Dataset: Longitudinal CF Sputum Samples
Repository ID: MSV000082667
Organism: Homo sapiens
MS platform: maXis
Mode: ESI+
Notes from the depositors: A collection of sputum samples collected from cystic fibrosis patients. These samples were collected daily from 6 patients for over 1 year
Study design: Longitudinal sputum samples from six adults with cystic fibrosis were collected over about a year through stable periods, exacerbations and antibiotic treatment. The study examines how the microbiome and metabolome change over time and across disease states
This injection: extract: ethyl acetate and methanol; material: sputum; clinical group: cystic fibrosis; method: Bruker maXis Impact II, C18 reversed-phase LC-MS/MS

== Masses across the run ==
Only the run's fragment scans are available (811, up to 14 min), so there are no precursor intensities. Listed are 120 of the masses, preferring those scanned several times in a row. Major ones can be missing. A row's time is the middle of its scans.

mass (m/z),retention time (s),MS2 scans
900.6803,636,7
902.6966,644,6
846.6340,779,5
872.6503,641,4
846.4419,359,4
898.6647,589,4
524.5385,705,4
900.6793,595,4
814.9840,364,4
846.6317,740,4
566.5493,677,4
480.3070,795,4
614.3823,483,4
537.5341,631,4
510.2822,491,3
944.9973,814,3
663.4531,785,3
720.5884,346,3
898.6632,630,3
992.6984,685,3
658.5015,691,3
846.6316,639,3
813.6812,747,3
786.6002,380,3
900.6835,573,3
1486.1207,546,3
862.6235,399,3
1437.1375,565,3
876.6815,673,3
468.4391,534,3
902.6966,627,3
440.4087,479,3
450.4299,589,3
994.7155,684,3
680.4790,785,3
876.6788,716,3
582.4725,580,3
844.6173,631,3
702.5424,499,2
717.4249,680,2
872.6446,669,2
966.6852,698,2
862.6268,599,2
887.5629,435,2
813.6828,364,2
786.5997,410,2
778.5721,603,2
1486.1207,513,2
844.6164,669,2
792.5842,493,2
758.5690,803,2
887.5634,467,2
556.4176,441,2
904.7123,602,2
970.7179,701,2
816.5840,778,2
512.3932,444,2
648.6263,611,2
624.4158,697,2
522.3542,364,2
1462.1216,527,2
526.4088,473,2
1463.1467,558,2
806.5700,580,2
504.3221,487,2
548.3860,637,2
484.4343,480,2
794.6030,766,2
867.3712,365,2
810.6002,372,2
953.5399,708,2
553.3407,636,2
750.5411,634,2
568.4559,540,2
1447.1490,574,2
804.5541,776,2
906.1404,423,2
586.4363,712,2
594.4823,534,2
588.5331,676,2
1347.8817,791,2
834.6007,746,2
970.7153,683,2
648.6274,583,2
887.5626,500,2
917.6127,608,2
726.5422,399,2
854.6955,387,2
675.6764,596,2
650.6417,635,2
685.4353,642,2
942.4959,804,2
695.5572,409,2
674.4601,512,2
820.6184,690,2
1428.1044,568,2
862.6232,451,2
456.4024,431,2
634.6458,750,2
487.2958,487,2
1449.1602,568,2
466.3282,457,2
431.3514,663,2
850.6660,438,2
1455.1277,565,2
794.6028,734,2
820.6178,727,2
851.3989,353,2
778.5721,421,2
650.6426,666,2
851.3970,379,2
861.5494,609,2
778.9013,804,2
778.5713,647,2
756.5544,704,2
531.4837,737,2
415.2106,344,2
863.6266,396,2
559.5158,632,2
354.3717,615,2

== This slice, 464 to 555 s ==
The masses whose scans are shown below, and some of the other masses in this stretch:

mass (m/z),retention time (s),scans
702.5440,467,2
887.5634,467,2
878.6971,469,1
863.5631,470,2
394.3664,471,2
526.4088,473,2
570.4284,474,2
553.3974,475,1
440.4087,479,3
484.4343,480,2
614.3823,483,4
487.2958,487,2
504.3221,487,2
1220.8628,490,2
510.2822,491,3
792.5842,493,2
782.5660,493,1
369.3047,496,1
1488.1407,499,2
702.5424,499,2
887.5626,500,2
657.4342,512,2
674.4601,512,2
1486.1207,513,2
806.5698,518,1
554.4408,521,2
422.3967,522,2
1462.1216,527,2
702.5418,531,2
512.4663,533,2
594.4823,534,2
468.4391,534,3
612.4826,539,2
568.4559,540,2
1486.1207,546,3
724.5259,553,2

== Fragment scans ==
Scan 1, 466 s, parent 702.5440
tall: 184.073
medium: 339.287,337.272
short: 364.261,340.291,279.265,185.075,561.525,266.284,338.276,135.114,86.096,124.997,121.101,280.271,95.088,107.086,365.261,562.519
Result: The ion is C39H77NO7P+.
Peaks:
  279.265 C19H35O+
  337.272 C21H37O3+
  339.287 C21H39O3+

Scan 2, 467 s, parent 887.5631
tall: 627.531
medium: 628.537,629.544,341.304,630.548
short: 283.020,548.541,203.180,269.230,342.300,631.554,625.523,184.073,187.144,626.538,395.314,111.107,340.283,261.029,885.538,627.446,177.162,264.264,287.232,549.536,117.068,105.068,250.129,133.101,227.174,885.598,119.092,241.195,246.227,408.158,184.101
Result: C47H84O13P+; most likely C47H83O13P as [M+H]+. No structure assigned. Class: Glycerophospholipids.
Peaks:
  203.180 C15H23+
  283.020 C8H12O9P+
  341.304 C21H41O3+
  625.523 C41H69O4+
  627.531 C41H71O4+

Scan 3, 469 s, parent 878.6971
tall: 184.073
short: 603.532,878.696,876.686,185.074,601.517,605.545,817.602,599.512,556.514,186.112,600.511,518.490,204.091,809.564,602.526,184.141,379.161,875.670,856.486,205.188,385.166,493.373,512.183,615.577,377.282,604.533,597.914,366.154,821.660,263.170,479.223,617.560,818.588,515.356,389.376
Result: Level 3: PC O-44:5 | C52H96NO7P | [M+H]+.
Peaks:
  601.517 C39H69O4+
  603.532 C39H71O4+
  878.696 precursor

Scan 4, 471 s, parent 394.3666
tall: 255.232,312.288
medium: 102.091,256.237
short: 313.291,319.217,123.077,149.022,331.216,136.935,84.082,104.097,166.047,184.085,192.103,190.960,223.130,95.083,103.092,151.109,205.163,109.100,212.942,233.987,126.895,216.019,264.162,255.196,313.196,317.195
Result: The ion is C25H48NO2+.
Peaks:
  84.082 C5H10N+
  102.091 C5H12NO+
  255.232 C16H31O2+ (loss of C9H17N)
  312.288 C19H38NO2+ (loss of C6H10)

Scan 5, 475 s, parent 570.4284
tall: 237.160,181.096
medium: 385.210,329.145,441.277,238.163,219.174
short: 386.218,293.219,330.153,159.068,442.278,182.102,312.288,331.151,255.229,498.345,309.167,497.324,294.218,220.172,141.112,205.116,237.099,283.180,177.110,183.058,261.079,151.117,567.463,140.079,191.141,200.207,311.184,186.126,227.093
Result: Best ion formula, uncertain: C34H56N3O4+. Another ion of the same compound would help confirm this.
Peaks:
  181.096 C9H13N2O2+
  219.174 C15H23O+
  237.160 C13H21N2O2+
  293.219 C17H29N2O2+
  312.288 C19H38NO2+
  385.210 C22H29N2O4+ (loss of C12H27N)
  441.277 C26H37N2O4+ (loss of C8H19N)

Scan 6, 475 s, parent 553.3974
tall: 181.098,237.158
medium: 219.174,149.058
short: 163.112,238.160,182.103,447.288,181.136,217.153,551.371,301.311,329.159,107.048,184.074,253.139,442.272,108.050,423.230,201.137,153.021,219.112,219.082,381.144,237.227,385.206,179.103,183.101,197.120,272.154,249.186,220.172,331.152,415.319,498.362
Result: [M+H]+ of C34H52N2O4. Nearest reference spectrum Antioxidant 1024, c1c(CCC(=O)NNC(=O)CCc2cc(C(C)(C)C)c(O)c(C(C)(C)C)c2)cc(C(C)(C)C)c(O)c1C(C)(C)C; the fit is partial, so an isomer is as likely.
Peaks:
  107.048 C7H7O+
  149.058 C9H9O2+
  163.112 C11H15O+
  181.098 C9H13N2O2+
  219.174 C15H23O+
  237.158 C13H21N2O2+

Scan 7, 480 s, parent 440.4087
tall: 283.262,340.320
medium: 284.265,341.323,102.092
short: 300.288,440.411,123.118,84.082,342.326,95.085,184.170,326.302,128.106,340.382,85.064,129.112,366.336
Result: C27H54NO3+; most likely C27H53NO3 as [M+H]+. No structure assigned. Class: Fatty Acyls.
Structure candidates for C27H53NO3 [M+H]+, most likely first:
  CCCCCCCCCCCCCCCC(=O)OCCN1C(C)(C)CC(O)CC1(C)C (in silico): 0.21
  not listed: 0.79
Peaks:
  102.092 C5H12NO+
  283.262 C18H35O2+ (loss of C9H19NO)
  300.288 C18H38NO2+ (loss of C9H16O)
  340.320 C21H42NO2+ (loss of C6H12O)
  440.411 precursor

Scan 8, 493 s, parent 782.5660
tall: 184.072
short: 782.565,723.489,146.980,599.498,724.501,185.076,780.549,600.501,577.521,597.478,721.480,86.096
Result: The ion is C42H82NNaO8P+.
Peaks:
  146.980 C2H5NaO4P+
  723.489 C39H73NaO8P+ (loss of C3H9N)
  782.565 precursor

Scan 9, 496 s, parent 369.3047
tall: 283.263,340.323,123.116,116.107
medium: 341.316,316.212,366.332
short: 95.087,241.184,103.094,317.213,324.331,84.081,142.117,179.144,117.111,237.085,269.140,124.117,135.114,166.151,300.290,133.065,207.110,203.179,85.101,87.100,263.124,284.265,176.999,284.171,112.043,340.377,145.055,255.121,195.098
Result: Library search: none. No formula scored well. Low-mass fragments fit 85.101 C6H13+, 84.081 C5H10N+.

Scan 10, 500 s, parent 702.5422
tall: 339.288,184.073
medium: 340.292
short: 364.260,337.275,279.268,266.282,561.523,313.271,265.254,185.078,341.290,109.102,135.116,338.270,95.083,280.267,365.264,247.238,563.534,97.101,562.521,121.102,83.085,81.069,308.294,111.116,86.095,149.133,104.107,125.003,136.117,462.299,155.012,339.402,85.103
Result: The ion is C39H77NO7P+. Class: Glycerophospholipids.
Peaks:
  109.102 C8H13+
  265.254 C18H33O+
  266.282 C18H36N+
  279.268 C19H35O+
  313.271 C19H37O3+
  337.275 C21H37O3+
  339.288 C21H39O3+
  561.523 C37H69O3+ (loss of C2H8NO4P)

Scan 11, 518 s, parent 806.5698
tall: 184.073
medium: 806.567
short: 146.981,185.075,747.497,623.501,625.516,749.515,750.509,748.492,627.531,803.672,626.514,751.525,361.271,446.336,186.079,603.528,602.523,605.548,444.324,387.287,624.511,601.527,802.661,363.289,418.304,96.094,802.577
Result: C46H81NO8P+; most likely C46H80NO8P as [M+H]+. No structure assigned. Class: Glycerophospholipids.
Peaks:
  747.497 C43H72O8P+ (loss of C3H9N)
  749.515 C43H74O8P+ (loss of C3H7N)
  806.567 precursor

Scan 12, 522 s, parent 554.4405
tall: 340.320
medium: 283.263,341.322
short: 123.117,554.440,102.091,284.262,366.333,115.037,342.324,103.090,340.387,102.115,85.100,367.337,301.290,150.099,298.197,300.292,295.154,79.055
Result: The ion is C32H60NO6+. Class: Fatty Acyls.
Peaks:
  102.091 C5H12NO+
  123.117 C9H15+
  283.263 C18H35O2+
  340.320 C21H42NO2+
  366.333 C23H44NO2+ (loss of C9H16O4)
  554.440 precursor

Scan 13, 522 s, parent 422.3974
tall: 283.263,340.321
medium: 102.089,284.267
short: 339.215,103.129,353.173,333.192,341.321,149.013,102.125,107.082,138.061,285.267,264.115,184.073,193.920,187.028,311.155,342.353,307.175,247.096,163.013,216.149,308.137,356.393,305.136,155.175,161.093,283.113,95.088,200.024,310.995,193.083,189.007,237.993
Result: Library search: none. Ranked ion formulas (unconfirmed): C27H52NO2+, score 0.40.

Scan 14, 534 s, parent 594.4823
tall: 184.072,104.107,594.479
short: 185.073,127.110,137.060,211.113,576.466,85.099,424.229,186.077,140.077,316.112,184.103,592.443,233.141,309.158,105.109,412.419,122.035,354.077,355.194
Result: C32H69NO6P+; most likely C32H68NO6P as [M+H]+. No structure assigned. Class: Glycerophospholipids.
Peaks:
  104.107 C5H14NO+
  127.110 C8H15O+
  137.060 C8H9O2+
  594.479 precursor

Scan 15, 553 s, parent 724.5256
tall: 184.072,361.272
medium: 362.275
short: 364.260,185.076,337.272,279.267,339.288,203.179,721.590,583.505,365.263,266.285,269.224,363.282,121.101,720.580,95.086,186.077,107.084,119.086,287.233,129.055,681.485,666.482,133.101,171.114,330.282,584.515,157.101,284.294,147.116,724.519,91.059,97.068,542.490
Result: The ion is C41H75NO7P+.
Peaks:
  203.179 C15H23+
  279.267 C19H35O+
  337.272 C21H37O3+
  339.288 C21H39O3+
  361.272 C23H37O3+
  583.505 C39H67O3+ (loss of C2H8NO4P)
  724.519 precursor

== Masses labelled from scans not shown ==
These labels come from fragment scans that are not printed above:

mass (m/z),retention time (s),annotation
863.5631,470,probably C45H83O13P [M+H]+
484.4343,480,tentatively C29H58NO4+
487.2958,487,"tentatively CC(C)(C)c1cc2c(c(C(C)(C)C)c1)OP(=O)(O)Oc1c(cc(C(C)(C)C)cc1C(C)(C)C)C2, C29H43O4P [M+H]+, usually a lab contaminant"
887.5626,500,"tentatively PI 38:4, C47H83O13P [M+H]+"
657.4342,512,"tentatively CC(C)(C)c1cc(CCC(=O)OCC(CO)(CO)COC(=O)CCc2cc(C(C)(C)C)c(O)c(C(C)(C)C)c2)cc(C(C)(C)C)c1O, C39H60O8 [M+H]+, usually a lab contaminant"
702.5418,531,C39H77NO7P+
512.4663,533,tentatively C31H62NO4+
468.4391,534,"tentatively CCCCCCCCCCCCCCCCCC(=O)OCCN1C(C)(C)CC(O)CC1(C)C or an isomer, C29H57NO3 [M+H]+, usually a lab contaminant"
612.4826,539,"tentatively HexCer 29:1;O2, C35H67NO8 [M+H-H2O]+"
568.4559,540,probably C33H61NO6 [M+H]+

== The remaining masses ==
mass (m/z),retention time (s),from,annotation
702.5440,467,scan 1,C39H77NO7P+
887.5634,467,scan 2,probably C47H83O13P [M+H]+
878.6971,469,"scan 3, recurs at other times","PC O-44:5, C52H96NO7P [M+H]+ (perhaps background, or a peak's tail)"
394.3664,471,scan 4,C25H48NO2+
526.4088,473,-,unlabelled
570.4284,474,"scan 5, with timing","probably [M+NH4]+ of the molecule that gives 553.3974 (tentatively Antioxidant 1024 or an isomer), usually a lab contaminant"
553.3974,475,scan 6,"tentatively Antioxidant 1024 or an isomer, C34H52N2O4 [M+H]+, usually a lab contaminant"
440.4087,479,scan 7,probably C27H53NO3 [M+H]+
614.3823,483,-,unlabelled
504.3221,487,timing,"probably [M+NH4]+ of the molecule that gives 487.2958 (C29H43O4P), usually a lab contaminant"
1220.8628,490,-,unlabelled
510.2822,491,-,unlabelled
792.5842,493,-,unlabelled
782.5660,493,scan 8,C42H82NNaO8P+
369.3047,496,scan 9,unlabelled
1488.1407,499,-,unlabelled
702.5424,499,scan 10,C39H77NO7P+
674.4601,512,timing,"probably [M+NH4]+ of the molecule that gives 657.4342 (C39H60O8), usually a lab contaminant"
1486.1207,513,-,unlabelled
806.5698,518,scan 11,probably C46H80NO8P [M+H]+
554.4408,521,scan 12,C32H60NO6+
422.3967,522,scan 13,unlabelled
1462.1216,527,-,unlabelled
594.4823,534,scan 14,probably C32H68NO6P [M+H]+
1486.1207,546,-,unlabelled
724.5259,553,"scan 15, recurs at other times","C41H75NO7P+ (perhaps background, or a peak's tail)"

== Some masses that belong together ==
- At 475 s, 2 masses probably come from one molecule, tentatively Antioxidant 1024 or an isomer (C34H52N2O4), usually a lab contaminant: 553.3974 [M+H]+ and 570.4284 [M+NH4]+.
- At 487 s, 2 masses probably come from one molecule, tentatively CC(C)(C)c1cc2c(c(C(C)(C)C)c1)OP(=O)(O)Oc1c(cc(C(C)(C)C)cc1C(C)(C)C)C2 (C29H43O4P), usually a lab contaminant: 487.2958 [M+H]+ and 504.3221 [M+NH4]+.
- At 512 s, 2 masses probably come from one molecule, tentatively CC(C)(C)c1cc(CCC(=O)OCC(CO)(CO)COC(=O)CCc2cc(C(C)(C)C)c(O)c(C(C)(C)C)c2)cc(C(C)(C)C)c1O (C39H60O8), usually a lab contaminant: 657.4342 [M+H]+ and 674.4601 [M+NH4]+.